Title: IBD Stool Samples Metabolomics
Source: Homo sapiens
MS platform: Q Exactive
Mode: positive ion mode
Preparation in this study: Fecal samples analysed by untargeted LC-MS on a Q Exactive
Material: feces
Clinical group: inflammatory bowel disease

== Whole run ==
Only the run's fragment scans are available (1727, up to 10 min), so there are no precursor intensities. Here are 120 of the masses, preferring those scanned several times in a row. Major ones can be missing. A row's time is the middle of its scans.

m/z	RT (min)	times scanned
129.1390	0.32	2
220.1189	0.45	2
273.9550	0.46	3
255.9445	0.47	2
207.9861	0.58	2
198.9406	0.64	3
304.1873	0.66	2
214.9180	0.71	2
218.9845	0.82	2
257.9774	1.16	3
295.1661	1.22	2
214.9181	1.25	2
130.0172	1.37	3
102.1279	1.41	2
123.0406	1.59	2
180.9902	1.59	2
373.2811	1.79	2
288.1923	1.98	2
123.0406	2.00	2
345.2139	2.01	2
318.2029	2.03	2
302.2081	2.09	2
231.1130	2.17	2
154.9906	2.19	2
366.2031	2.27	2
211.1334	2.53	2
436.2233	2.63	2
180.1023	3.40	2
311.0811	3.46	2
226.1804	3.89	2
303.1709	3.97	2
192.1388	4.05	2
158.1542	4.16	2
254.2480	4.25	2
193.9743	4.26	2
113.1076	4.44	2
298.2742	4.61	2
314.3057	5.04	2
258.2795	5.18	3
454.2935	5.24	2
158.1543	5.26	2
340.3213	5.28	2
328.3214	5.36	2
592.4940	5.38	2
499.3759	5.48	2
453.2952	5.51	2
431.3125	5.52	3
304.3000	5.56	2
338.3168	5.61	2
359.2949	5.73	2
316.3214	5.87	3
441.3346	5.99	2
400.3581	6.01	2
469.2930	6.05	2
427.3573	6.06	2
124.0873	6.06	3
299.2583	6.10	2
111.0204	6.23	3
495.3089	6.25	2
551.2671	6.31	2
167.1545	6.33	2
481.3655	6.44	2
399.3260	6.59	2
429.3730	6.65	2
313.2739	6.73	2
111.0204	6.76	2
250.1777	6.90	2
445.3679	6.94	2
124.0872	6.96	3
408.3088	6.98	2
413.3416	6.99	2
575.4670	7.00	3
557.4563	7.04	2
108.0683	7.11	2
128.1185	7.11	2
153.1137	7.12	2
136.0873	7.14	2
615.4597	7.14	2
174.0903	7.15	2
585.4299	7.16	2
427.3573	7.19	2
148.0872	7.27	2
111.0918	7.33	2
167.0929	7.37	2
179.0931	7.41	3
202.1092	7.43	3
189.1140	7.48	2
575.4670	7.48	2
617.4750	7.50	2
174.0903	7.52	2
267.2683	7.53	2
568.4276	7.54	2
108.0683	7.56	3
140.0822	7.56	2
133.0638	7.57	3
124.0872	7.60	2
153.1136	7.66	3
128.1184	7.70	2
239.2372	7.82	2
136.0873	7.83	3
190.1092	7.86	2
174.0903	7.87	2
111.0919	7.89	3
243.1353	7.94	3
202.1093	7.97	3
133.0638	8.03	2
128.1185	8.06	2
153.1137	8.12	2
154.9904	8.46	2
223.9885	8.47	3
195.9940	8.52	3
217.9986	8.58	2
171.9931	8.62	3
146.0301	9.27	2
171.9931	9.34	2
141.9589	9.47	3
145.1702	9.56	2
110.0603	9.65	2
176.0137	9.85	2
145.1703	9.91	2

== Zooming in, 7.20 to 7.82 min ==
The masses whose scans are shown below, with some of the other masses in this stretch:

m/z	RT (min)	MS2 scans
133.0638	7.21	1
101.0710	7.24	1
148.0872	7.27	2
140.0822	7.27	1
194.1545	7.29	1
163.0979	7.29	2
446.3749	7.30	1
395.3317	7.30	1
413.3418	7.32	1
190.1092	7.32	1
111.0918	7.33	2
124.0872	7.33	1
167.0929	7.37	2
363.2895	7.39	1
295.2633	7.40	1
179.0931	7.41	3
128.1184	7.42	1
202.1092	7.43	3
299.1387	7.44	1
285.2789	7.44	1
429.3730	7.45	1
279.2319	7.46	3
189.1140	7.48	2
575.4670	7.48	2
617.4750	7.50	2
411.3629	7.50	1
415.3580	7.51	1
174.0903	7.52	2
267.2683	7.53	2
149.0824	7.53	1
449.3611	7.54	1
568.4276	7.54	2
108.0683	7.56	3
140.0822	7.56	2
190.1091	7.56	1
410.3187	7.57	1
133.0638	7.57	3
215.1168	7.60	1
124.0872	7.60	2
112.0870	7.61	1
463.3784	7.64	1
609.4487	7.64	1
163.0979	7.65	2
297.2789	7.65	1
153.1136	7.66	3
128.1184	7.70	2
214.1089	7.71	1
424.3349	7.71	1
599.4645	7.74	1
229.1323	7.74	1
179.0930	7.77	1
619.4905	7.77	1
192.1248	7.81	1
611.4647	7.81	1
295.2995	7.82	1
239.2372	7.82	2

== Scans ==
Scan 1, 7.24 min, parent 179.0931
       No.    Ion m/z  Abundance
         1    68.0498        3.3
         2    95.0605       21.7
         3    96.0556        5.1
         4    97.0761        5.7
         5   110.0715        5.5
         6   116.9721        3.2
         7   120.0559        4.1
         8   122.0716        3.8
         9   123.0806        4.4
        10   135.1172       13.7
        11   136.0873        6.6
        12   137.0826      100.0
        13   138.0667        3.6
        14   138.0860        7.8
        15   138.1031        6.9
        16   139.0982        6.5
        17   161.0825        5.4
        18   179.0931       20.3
Composition C8H11N4O+; not identified further. Confidence 0.96.
Assigned peaks:
- 95.0605 = C5H7N2+ (loss of C3H4N2O)
- 96.0556 = C4H6N3+ (loss of C4H5NO)
- 97.0761 = C5H9N2+ (loss of C3H2N2O)
- 110.0715 = C5H8N3+ (loss of C3H3NO)
- 120.0559 = C6H6N3+ (loss of C2H5NO)
- 136.0873 = C7H10N3+ (loss of HNCO)
- 137.0826 = C6H9N4+ (loss of C2H2O)
- 161.0825 = C8H9N4+ (loss of H2O)
- 179.0931 = C8H11N4O+ (precursor)

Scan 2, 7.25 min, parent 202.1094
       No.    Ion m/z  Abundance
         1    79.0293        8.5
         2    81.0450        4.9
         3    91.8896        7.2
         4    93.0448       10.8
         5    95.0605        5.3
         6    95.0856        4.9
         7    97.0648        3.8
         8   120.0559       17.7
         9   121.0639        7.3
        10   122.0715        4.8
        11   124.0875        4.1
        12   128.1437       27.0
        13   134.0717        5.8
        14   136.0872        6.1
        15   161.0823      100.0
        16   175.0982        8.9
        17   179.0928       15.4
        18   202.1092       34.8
Composition C10H12N5+; not identified further. Confidence 0.98.
Assigned peaks:
- 79.0293 = C4H3N2+
- 81.0450 = C4H5N2+
- 93.0448 = C5H5N2+
- 95.0605 = C5H7N2+
- 120.0559 = C6H6N3+ (loss of C4H6N2)
- 122.0715 = C6H8N3+ (loss of C4H4N2)
- 124.0875 = C6H10N3+ (loss of C4H2N2)
- 134.0717 = C7H8N3+ (loss of C3H4N2)
- 136.0872 = C7H10N3+ (loss of C3H2N2)
- 161.0823 = C8H9N4+ (loss of C2H3N)
- 175.0982 = C9H11N4+ (loss of HCN)
- 202.1092 = C10H12N5+ (precursor)

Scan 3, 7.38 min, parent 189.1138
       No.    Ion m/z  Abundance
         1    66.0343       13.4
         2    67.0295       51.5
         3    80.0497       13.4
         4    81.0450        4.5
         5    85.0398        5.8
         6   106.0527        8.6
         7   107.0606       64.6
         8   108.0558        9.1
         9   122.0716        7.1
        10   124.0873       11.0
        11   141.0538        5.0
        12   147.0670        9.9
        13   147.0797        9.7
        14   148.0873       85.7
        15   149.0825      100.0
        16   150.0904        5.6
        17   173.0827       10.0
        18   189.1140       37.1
Composition C10H13N4+; not identified further. Confidence 0.97.
Assigned peaks:
- 66.0343 = C4H4N+
- 67.0295 = C3H3N2+
- 80.0497 = C5H6N+
- 81.0450 = C4H5N2+
- 107.0606 = C6H7N2+ (loss of C4H6N2)
- 108.0558 = C5H6N3+ (loss of C5H7N)
- 122.0716 = C6H8N3+ (loss of C4H5N)
- 124.0873 = C6H10N3+ (loss of C4H3N)
- 147.0670 = C7H7N4+ (loss of C3H6)
- 148.0873 = C8H10N3+ (loss of C2H3N)
- 149.0825 = C7H9N4+ (loss of C3H4)
- 173.0827 = C9H9N4+ (loss of CH4)
- 189.1140 = C10H13N4+ (precursor)

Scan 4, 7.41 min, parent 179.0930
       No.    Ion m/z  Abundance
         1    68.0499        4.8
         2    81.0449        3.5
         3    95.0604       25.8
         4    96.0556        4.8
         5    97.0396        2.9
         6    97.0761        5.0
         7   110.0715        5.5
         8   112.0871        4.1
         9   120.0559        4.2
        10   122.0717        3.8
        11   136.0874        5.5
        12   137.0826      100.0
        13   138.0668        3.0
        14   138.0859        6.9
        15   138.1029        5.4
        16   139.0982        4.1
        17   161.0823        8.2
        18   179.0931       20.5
Composition C8H11N4O+; not identified further. Confidence 0.96.
Assigned peaks:
- 68.0499 = C4H6N+
- 95.0604 = C5H7N2+ (loss of C3H4N2O)
- 96.0556 = C4H6N3+ (loss of C4H5NO)
- 97.0761 = C5H9N2+ (loss of C3H2N2O)
- 110.0715 = C5H8N3+ (loss of C3H3NO)
- 112.0871 = C5H10N3+ (loss of C3HNO)
- 120.0559 = C6H6N3+ (loss of C2H5NO)
- 136.0874 = C7H10N3+ (loss of HNCO)
- 137.0826 = C6H9N4+ (loss of C2H2O)
- 161.0823 = C8H9N4+ (loss of H2O)
- 179.0931 = C8H11N4O+ (precursor)

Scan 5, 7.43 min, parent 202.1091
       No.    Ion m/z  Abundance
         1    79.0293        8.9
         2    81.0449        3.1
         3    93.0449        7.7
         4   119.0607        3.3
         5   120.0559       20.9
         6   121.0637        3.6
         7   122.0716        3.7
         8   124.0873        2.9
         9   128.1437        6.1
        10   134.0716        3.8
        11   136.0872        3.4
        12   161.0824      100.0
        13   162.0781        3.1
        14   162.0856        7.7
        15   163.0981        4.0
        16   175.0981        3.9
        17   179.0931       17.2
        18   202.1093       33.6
Composition C10H12N5+; not identified further. Confidence 0.99.
Assigned peaks:
- 79.0293 = C4H3N2+
- 93.0449 = C5H5N2+
- 120.0559 = C6H6N3+ (loss of C4H6N2)
- 161.0824 = C8H9N4+ (loss of C2H3N)
- 163.0981 = C8H11N4+ (loss of C2HN)
- 202.1093 = C10H12N5+ (precursor)

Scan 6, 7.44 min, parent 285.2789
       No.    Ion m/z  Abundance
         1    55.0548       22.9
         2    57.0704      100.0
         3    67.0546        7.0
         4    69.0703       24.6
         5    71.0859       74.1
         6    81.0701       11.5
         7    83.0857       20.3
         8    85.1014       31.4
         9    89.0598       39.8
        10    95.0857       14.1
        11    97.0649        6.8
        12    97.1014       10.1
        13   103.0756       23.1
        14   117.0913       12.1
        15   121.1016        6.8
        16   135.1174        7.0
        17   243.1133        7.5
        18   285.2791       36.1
[M+H]+ of C18H36O2; a weak lead is stearic acid, CCCCCCCCCCCCCCCCCC(=O)O or something close to it. Confidence 0.51. Class: Fatty Acyls.
Assigned peaks:
- 55.0548 = C4H7+
- 57.0704 = C4H9+
- 67.0546 = C5H7+
- 69.0703 = C5H9+
- 71.0859 = C5H11+
- 81.0701 = C6H9+
- 83.0857 = C6H11+
- 85.1014 = C6H13+
- 95.0857 = C7H11+
- 97.0649 = C6H9O+
- 97.1014 = C7H13+
- 103.0756 = C5H11O2+
- 117.0913 = C6H13O2+
- 121.1016 = C9H13+
- 135.1174 = C10H15+
- 285.2791 = C18H37O2+ (precursor)

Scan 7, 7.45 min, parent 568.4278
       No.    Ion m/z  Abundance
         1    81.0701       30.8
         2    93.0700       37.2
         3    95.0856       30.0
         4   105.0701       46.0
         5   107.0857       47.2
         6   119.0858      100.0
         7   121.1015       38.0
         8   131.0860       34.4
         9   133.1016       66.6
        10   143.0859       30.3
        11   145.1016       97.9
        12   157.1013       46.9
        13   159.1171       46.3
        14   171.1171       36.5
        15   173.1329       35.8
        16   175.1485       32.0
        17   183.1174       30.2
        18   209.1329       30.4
Low-mass fragments fit 173.1329 C13H17+, 171.1171 C13H15+, 159.1171 C12H15+, 157.1013 C12H13+, 145.1016 C11H13+, 143.0859 C11H11+, 133.1016 C10H13+, 131.0860 C10H11+, 121.1015 C9H13+, 119.0858 C9H11+, 107.0857 C8H11+, 105.0701 C8H9+, 95.0856 C7H11+, 93.0700 C7H9+, 81.0701 C6H9+. Formula candidates: C36H59NO2P+, score 0.15.

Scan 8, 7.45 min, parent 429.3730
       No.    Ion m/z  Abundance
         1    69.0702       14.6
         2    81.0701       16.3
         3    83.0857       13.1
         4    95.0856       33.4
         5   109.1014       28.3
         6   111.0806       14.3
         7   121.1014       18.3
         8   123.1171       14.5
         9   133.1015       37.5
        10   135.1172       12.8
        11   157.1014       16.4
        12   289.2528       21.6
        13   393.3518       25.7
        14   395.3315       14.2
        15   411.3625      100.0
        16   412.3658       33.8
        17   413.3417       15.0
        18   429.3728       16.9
C29H49O2+; most likely C29H48O2 as [M+H]+. No structure assigned. Confidence 0.73. Class: Steroids and steroid derivatives.
Assigned peaks:
- 69.0702 = C5H9+
- 81.0701 = C6H9+
- 83.0857 = C6H11+
- 95.0856 = C7H11+
- 109.1014 = C8H13+
- 111.0806 = C7H11O+
- 121.1014 = C9H13+
- 123.1171 = C9H15+
- 133.1015 = C10H13+
- 135.1172 = C10H15+
- 157.1014 = C12H13+
- 289.2528 = C20H33O+
- 393.3518 = C29H45+ (loss of 2 H2O)
- 395.3315 = C28H43O+
- 411.3625 = C29H47O+ (loss of H2O)
- 413.3417 = C28H45O2+ (loss of CH4)
- 429.3728 = C29H49O2+ (precursor)
Candidates for C29H48O2 [M+H]+, with the chance of each:
- 6alpha-hydroxystigmast-4-en-3-one, CCC(CCC(C)C1CCC2C3CC(O)C4=CC(=O)CCC4(C)C3CCC12C)C(C)C (0.13)
- CCC(CCC(C)C1CCC2C3C(=O)C=C4CC(O)CCC4(C)C3CCC12C)C(C)C (0.08)
- not listed (0.79)

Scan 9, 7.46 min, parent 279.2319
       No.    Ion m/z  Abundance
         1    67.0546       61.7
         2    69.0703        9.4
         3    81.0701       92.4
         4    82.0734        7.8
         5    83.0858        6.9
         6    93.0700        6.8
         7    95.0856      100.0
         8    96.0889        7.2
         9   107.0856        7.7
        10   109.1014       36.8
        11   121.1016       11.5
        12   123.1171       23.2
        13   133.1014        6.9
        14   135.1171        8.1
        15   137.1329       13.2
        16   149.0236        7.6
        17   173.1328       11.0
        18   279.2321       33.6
Composition C18H31O2+; not identified further. Confidence 1.00. Class: Fatty Acyls.
Assigned peaks:
- 67.0546 = C5H7+
- 69.0703 = C5H9+
- 81.0701 = C6H9+
- 83.0858 = C6H11+
- 93.0700 = C7H9+
- 95.0856 = C7H11+
- 107.0856 = C8H11+
- 109.1014 = C8H13+
- 121.1016 = C9H13+
- 123.1171 = C9H15+
- 133.1014 = C10H13+
- 135.1171 = C10H15+
- 137.1329 = C10H17+
- 279.2321 = C18H31O2+ (precursor)

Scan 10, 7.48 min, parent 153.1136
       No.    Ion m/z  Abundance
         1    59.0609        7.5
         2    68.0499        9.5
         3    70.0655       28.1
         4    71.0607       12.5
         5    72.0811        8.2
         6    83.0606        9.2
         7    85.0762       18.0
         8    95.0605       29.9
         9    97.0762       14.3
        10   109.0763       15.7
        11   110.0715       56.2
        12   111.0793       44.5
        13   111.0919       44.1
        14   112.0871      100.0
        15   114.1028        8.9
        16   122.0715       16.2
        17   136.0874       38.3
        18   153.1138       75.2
Composition C7H13N4+; not identified further. Confidence 0.98.
Assigned peaks:
- 59.0609 = C2H7N2+ (loss of C5H6N2)
- 68.0499 = C4H6N+ (loss of C3H7N3)
- 70.0655 = C4H8N+ (loss of C3H5N3)
- 71.0607 = C3H7N2+ (loss of C4H6N2)
- 72.0811 = C4H10N+ (loss of C3H3N3)
- 83.0606 = C4H7N2+ (loss of C3H6N2)
- 85.0762 = C4H9N2+ (loss of C3H4N2)
- 95.0605 = C5H7N2+ (loss of C2H6N2)
- 97.0762 = C5H9N2+ (loss of C2H4N2)
- 109.0763 = C6H9N2+ (loss of CH4N2)
- 110.0715 = C5H8N3+ (loss of C2H5N)
- 111.0919 = C6H11N2+ (loss of CH2N2)
- 112.0871 = C5H10N3+ (loss of C2H3N)
- 114.1028 = C5H12N3+ (loss of C2HN)
- 122.0715 = C6H8N3+ (loss of CH5N)
- 136.0874 = C7H10N3+ (loss of NH3)
- 153.1138 = C7H13N4+ (precursor)

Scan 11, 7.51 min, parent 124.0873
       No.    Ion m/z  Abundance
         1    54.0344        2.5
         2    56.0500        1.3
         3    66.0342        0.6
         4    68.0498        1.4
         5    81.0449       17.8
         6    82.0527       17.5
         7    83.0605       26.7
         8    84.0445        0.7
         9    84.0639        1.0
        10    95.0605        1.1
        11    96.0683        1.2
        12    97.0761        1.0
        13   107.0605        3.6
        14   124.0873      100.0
Composition C6H10N3+; not identified further. Confidence 1.00.
Assigned peaks:
- 54.0344 = C3H4N+ (loss of C3H6N2)
- 56.0500 = C3H6N+ (loss of C3H4N2)
- 68.0498 = C4H6N+ (loss of C2H4N2)
- 81.0449 = C4H5N2+ (loss of C2H5N)
- 83.0605 = C4H7N2+ (loss of C2H3N)
- 107.0605 = C6H7N2+ (loss of NH3)
- 124.0873 = C6H10N3+ (precursor)

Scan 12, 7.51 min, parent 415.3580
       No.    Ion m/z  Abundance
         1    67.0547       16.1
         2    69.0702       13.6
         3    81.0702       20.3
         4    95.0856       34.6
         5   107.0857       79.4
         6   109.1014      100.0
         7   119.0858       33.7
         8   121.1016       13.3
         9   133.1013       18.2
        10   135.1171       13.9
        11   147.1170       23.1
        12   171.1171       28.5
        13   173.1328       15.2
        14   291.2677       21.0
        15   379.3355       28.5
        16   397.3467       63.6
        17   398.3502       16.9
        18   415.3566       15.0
C28H47O2+; most likely C28H46O2 as [M+H]+. No structure assigned. Confidence 0.84.
Assigned peaks:
- 67.0547 = C5H7+
- 69.0702 = C5H9+
- 81.0702 = C6H9+
- 95.0856 = C7H11+
- 107.0857 = C8H11+
- 109.1014 = C8H13+
- 119.0858 = C9H11+
- 121.1016 = C9H13+
- 133.1013 = C10H13+
- 135.1171 = C10H15+
- 147.1170 = C11H15+
- 171.1171 = C13H15+
- 173.1328 = C13H17+
- 379.3355 = C28H43+ (loss of 2 H2O)
- 397.3467 = C28H45O+ (loss of H2O)
- 415.3566 = C28H47O2+ (precursor)

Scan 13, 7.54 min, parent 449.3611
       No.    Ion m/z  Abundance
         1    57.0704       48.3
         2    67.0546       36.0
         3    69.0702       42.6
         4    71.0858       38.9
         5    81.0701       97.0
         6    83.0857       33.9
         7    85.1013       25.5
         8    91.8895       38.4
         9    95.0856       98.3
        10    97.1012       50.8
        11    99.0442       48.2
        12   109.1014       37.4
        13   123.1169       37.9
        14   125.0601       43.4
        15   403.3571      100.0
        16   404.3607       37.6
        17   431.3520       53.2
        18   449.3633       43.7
Losses from the precursor: H2O to 431.3520, CH2O2 to 403.3571. Low-mass fragments fit 125.0601 C7H9O2+, 123.1169 C9H15+, 109.1014 C8H13+, 99.0442 C5H7O2+, 97.1012 C7H13+, 95.0856 C7H11+, 85.1013 C6H13+, 83.0857 C6H11+, 81.0701 C6H9+, 71.0858 C5H11+, 69.0702 C5H9+, 67.0546 C5H7+, 57.0704 C4H9+.

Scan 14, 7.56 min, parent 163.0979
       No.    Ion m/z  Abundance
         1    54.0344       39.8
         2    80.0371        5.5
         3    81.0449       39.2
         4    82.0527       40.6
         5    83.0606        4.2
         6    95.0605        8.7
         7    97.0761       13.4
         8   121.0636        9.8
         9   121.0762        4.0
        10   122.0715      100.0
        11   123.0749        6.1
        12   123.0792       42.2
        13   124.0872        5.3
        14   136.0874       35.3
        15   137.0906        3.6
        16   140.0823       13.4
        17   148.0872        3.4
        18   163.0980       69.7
Composition C8H11N4+; not identified further. Confidence 1.00.
Assigned peaks:
- 54.0344 = C3H4N+
- 81.0449 = C4H5N2+ (loss of C4H6N2)
- 83.0606 = C4H7N2+ (loss of C4H4N2)
- 95.0605 = C5H7N2+ (loss of C3H4N2)
- 97.0761 = C5H9N2+ (loss of C3H2N2)
- 121.0762 = C7H9N2+ (loss of CH2N2)
- 122.0715 = C6H8N3+ (loss of C2H3N)
- 123.0792 = C6H9N3+•
- 124.0872 = C6H10N3+ (loss of C2HN)
- 136.0874 = C7H10N3+ (loss of HCN)
- 163.0980 = C8H11N4+ (precursor)

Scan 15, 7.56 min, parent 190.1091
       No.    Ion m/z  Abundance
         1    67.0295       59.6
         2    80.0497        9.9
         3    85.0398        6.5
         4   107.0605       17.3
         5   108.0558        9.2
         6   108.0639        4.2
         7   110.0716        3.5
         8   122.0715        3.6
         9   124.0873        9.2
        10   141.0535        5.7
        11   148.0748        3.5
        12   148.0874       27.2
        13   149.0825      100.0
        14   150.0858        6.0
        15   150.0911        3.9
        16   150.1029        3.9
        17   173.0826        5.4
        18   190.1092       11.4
Composition C9H12N5+; not identified further. Confidence 0.99.
Assigned peaks:
- 67.0295 = C3H3N2+
- 80.0497 = C5H6N+
- 107.0605 = C6H7N2+ (loss of C3H5N3)
- 108.0558 = C5H6N3+ (loss of C4H6N2)
- 124.0873 = C6H10N3+ (loss of C3H2N2)
- 148.0874 = C8H10N3+ (loss of CH2N2)
- 149.0825 = C7H9N4+ (loss of C2H3N)
- 173.0826 = C9H9N4+ (loss of NH3)
- 190.1092 = C9H12N5+ (precursor)

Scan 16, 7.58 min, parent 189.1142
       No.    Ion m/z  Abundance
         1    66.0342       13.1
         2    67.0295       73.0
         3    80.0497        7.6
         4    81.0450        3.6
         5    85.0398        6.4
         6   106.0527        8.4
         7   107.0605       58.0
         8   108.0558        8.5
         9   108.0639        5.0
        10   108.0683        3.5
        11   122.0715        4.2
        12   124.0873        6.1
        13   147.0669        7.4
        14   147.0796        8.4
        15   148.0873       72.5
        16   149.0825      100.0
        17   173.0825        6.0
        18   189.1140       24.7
Best ion formula, uncertain: C10H13N4+. This scan alone may not settle the call. Confidence 0.71.
Assigned peaks:
- 66.0342 = C4H4N+
- 67.0295 = C3H3N2+
- 80.0497 = C5H6N+
- 107.0605 = C6H7N2+ (loss of C4H6N2)
- 108.0558 = C5H6N3+ (loss of C5H7N)
- 122.0715 = C6H8N3+ (loss of C4H5N)
- 124.0873 = C6H10N3+ (loss of C4H3N)
- 147.0669 = C7H7N4+ (loss of C3H6)
- 148.0873 = C8H10N3+ (loss of C2H3N)
- 149.0825 = C7H9N4+ (loss of C3H4)
- 173.0825 = C9H9N4+ (loss of CH4)
- 189.1140 = C10H13N4+ (precursor)

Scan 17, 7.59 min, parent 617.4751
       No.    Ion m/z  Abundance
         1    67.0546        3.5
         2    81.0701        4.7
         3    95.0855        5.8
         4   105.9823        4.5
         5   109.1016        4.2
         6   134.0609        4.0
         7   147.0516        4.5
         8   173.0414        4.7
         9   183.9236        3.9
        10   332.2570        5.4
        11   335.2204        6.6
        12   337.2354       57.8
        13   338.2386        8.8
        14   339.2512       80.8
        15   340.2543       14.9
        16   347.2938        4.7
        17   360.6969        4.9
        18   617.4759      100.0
Best ion formula, uncertain: C36H66NaO6+. Confidence 0.68.
Assigned peaks:
- 67.0546 = C5H7+
- 81.0701 = C6H9+
- 95.0855 = C7H11+
- 109.1016 = C8H13+
- 335.2204 = C18H32NaO4+
- 337.2354 = C18H34NaO4+
- 339.2512 = C18H36NaO4+
- 347.2938 = C21H40NaO2+
- 617.4759 = C36H66NaO6+ (precursor)

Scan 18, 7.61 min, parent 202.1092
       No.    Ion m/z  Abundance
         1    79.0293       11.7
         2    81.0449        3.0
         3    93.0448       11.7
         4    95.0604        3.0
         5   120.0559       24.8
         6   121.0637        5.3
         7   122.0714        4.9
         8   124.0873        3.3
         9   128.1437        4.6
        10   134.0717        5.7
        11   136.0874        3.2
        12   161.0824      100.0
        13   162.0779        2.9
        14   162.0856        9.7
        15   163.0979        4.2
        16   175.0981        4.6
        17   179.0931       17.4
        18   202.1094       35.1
Composition C10H12N5+; not identified further. Confidence 0.99.
Assigned peaks:
- 79.0293 = C4H3N2+
- 93.0448 = C5H5N2+
- 120.0559 = C6H6N3+ (loss of C4H6N2)
- 122.0714 = C6H8N3+ (loss of C4H4N2)
- 134.0717 = C7H8N3+ (loss of C3H4N2)
- 161.0824 = C8H9N4+ (loss of C2H3N)
- 163.0979 = C8H11N4+ (loss of C2HN)
- 175.0981 = C9H11N4+ (loss of HCN)
- 202.1094 = C10H12N5+ (precursor)

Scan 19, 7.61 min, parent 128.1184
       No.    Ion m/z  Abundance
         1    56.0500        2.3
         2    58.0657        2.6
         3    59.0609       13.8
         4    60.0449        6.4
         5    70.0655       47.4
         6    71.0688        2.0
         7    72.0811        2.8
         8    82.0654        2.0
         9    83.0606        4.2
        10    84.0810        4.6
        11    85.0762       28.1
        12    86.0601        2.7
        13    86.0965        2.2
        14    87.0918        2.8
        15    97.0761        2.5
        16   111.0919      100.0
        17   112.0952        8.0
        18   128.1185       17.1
Composition C6H14N3+; not identified further. Confidence 1.00.
Assigned peaks:
- 59.0609 = C2H7N2+ (loss of C4H7N)
- 70.0655 = C4H8N+ (loss of C2H6N2)
- 83.0606 = C4H7N2+ (loss of C2H7N)
- 84.0810 = C5H10N+ (loss of CH4N2)
- 85.0762 = C4H9N2+ (loss of C2H5N)
- 111.0919 = C6H11N2+ (loss of NH3)
- 128.1185 = C6H14N3+ (precursor)
Candidates for C6H13N3 [M+H]+, with the chance of each:
- 2-(2-methyl-4,5-dihydroimidazol-1-yl)ethanamine, CC1=NCCN1CCN (0.10)
- not listed (0.90)

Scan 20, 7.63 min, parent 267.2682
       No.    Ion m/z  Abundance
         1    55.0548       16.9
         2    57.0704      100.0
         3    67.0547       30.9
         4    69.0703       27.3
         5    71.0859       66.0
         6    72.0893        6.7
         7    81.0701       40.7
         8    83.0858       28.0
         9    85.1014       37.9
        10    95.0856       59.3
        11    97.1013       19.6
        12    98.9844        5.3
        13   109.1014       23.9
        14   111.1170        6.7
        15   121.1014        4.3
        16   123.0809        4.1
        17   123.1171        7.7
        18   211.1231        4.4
Composition C18H35O+; not identified further. Confidence 1.00. Class: Fatty Acyls.
Assigned peaks:
- 55.0548 = C4H7+
- 57.0704 = C4H9+
- 67.0547 = C5H7+
- 69.0703 = C5H9+
- 71.0859 = C5H11+
- 81.0701 = C6H9+
- 83.0858 = C6H11+
- 85.1014 = C6H13+
- 95.0856 = C7H11+
- 97.1013 = C7H13+
- 109.1014 = C8H13+
- 111.1170 = C8H15+
- 121.1014 = C9H13+
- 123.1171 = C9H15+

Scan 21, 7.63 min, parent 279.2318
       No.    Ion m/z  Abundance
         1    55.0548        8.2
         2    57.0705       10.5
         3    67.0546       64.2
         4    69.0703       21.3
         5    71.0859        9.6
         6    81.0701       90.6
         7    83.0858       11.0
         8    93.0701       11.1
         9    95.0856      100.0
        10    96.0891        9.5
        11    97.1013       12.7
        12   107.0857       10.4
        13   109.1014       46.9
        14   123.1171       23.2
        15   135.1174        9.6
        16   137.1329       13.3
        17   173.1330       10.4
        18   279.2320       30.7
Composition C18H31O2+; not identified further. Confidence 1.00. Class: Fatty Acyls. May be an in-source fragment.
Assigned peaks:
- 55.0548 = C4H7+
- 57.0705 = C4H9+
- 67.0546 = C5H7+
- 69.0703 = C5H9+
- 71.0859 = C5H11+
- 81.0701 = C6H9+
- 83.0858 = C6H11+
- 93.0701 = C7H9+
- 95.0856 = C7H11+
- 97.1013 = C7H13+
- 107.0857 = C8H11+
- 109.1014 = C8H13+
- 123.1171 = C9H15+
- 135.1174 = C10H15+
- 137.1329 = C10H17+
- 279.2320 = C18H31O2+ (precursor)

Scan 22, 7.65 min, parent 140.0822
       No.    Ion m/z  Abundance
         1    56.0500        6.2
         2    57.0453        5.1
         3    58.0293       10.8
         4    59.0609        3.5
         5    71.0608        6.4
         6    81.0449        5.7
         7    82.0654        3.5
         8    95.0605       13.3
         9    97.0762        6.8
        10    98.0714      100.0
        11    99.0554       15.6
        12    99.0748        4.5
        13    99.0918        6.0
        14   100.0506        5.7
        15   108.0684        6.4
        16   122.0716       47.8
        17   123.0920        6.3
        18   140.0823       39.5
C6H10N3O+; most likely C6H9N3O as [M+H]+. No structure assigned. Confidence 0.85.
Assigned peaks:
- 56.0500 = C3H6N+ (loss of C3H4N2O)
- 57.0453 = C2H5N2+ (loss of C4H5NO)
- 58.0293 = C2H4NO+ (loss of C4H6N2)
- 71.0608 = C3H7N2+ (loss of C3H3NO)
- 81.0449 = C4H5N2+ (loss of C2H5NO)
- 95.0605 = C5H7N2+ (loss of CH3NO)
- 97.0762 = C5H9N2+ (loss of HNCO)
- 98.0714 = C4H8N3+ (loss of C2H2O)
- 99.0554 = C4H7N2O+ (loss of C2H3N)
- 100.0506 = C3H6N3O+ (loss of C3H4)
- 122.0716 = C6H8N3+ (loss of H2O)
- 140.0823 = C6H10N3O+ (precursor)

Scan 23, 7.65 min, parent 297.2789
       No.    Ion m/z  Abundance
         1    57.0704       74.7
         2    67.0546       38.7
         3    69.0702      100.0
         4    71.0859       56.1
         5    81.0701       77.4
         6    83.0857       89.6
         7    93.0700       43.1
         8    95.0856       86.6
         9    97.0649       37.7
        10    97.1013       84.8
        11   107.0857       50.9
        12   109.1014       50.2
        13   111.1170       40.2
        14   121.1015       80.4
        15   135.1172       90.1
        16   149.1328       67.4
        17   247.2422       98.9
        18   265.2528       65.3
A weak lead: FA 18:1 methyl ester, C19H36O2, [M+H]+. Confidence 0.65.
Assigned peaks:
- 57.0704 = C4H9+
- 67.0546 = C5H7+
- 69.0702 = C5H9+
- 71.0859 = C5H11+
- 81.0701 = C6H9+
- 83.0857 = C6H11+
- 93.0700 = C7H9+
- 95.0856 = C7H11+
- 97.0649 = C6H9O+
- 97.1013 = C7H13+
- 107.0857 = C8H11+
- 109.1014 = C8H13+
- 111.1170 = C8H15+
- 121.1015 = C9H13+
- 135.1172 = C10H15+
- 149.1328 = C11H17+
- 247.2422 = C18H31+
- 265.2528 = C18H33O+ (loss of CH4O)

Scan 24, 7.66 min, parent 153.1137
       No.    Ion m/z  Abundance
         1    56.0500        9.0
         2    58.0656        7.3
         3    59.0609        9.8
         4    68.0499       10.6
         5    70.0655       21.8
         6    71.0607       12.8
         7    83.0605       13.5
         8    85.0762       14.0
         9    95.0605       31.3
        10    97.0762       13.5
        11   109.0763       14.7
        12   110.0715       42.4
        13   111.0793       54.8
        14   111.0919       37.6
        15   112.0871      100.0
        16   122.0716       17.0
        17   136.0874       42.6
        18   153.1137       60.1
Composition C7H13N4+; not identified further. Confidence 0.98.
Assigned peaks:
- 56.0500 = C3H6N+ (loss of C4H7N3)
- 58.0656 = C3H8N+ (loss of C4H5N3)
- 59.0609 = C2H7N2+ (loss of C5H6N2)
- 68.0499 = C4H6N+ (loss of C3H7N3)
- 70.0655 = C4H8N+ (loss of C3H5N3)
- 71.0607 = C3H7N2+ (loss of C4H6N2)
- 83.0605 = C4H7N2+ (loss of C3H6N2)
- 85.0762 = C4H9N2+ (loss of C3H4N2)
- 95.0605 = C5H7N2+ (loss of C2H6N2)
- 97.0762 = C5H9N2+ (loss of C2H4N2)
- 109.0763 = C6H9N2+ (loss of CH4N2)
- 110.0715 = C5H8N3+ (loss of C2H5N)
- 111.0919 = C6H11N2+ (loss of CH2N2)
- 112.0871 = C5H10N3+ (loss of C2H3N)
- 122.0716 = C6H8N3+ (loss of CH5N)
- 136.0874 = C7H10N3+ (loss of NH3)
- 153.1137 = C7H13N4+ (precursor)

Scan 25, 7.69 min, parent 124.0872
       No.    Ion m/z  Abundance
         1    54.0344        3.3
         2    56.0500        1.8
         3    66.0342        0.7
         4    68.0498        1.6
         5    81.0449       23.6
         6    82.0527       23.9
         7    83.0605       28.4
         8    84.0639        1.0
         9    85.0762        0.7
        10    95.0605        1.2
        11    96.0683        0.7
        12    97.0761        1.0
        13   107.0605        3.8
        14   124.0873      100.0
Composition C6H10N3+; not identified further. Confidence 1.00.
Assigned peaks:
- 54.0344 = C3H4N+ (loss of C3H6N2)
- 56.0500 = C3H6N+ (loss of C3H4N2)
- 68.0498 = C4H6N+ (loss of C2H4N2)
- 81.0449 = C4H5N2+ (loss of C2H5N)
- 83.0605 = C4H7N2+ (loss of C2H3N)
- 95.0605 = C5H7N2+ (loss of CH3N)
- 107.0605 = C6H7N2+ (loss of NH3)
- 124.0873 = C6H10N3+ (precursor)

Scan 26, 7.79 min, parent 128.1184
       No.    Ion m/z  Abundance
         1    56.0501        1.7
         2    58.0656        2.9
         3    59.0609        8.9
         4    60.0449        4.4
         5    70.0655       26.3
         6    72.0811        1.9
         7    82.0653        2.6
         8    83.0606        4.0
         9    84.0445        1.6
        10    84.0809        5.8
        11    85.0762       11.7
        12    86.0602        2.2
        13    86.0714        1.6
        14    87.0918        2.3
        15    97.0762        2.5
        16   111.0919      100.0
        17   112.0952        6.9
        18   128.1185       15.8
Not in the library, but it fragments like 1-Methylhistamine (Cn1cnc(CCN)c1) offset by +2.0157 = +H2. Formula C6H13N3, [M+H]+. Treat the relationship as a lead only.
Assigned peaks:
- 56.0501 = C3H6N+ (loss of C3H8N2)
- 58.0656 = C3H8N+ (loss of C3H6N2)
- 70.0655 = C4H8N+ (loss of C2H6N2)
- 82.0653 = C5H8N+ (loss of CH6N2)
- 83.0606 = C4H7N2+ (loss of C2H7N)
- 84.0809 = C5H10N+ (loss of CH4N2)
- 97.0762 = C5H9N2+ (loss of CH5N)
- 111.0919 = C6H11N2+ (loss of NH3)
- 128.1185 = C6H14N3+ (precursor)

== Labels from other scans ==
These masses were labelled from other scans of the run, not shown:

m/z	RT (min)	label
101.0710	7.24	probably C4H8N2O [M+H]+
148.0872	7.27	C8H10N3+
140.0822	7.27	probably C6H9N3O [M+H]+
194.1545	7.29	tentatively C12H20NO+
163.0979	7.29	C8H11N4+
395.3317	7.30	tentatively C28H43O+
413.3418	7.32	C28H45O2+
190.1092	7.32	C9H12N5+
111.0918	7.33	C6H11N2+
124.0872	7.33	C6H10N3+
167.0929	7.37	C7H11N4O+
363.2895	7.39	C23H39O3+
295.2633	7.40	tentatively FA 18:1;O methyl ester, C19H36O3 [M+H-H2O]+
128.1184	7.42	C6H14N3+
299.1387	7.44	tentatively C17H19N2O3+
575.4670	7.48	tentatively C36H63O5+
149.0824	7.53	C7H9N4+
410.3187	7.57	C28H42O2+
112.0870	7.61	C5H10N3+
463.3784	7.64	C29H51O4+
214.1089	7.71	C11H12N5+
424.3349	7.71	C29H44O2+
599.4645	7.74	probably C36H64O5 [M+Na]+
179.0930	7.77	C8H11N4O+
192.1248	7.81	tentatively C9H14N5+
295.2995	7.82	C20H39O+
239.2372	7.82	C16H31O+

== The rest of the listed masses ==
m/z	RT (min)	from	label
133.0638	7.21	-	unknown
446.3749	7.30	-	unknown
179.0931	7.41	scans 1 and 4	C8H11N4O+
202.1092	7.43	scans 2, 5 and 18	C10H12N5+
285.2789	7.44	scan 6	tentatively stearic acid or an isomer, C18H36O2 [M+H]+
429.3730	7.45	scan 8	probably C29H48O2 [M+H]+
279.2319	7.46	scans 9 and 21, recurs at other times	C18H31O2+ (perhaps background, or a peak's tail)
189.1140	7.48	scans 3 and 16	C10H13N4+
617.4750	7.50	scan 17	tentatively C36H66NaO6+
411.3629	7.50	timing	probably [M+H-H2O]+ of the molecule that gives 429.3730 (C29H48O2)
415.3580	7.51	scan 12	probably C28H46O2 [M+H]+
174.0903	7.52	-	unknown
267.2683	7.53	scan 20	C18H35O+
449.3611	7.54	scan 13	unknown
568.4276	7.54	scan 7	unknown
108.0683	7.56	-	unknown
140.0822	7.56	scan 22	probably C6H9N3O [M+H]+
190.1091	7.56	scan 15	C9H12N5+
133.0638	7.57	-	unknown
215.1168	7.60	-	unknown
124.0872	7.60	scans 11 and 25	C6H10N3+
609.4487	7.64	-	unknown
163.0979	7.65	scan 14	C8H11N4+
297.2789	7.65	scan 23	tentatively FA 18:1 methyl ester, C19H36O2 [M+H]+
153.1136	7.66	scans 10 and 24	C7H13N4+
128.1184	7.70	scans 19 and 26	probably C6H13N3 [M+H]+
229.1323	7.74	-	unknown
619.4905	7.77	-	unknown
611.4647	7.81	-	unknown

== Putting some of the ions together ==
- At 7.45 min, 2 masses probably come from one molecule, C29H48O2: 429.3730 [M+H]+ and 411.3629 [M+H-H2O]+.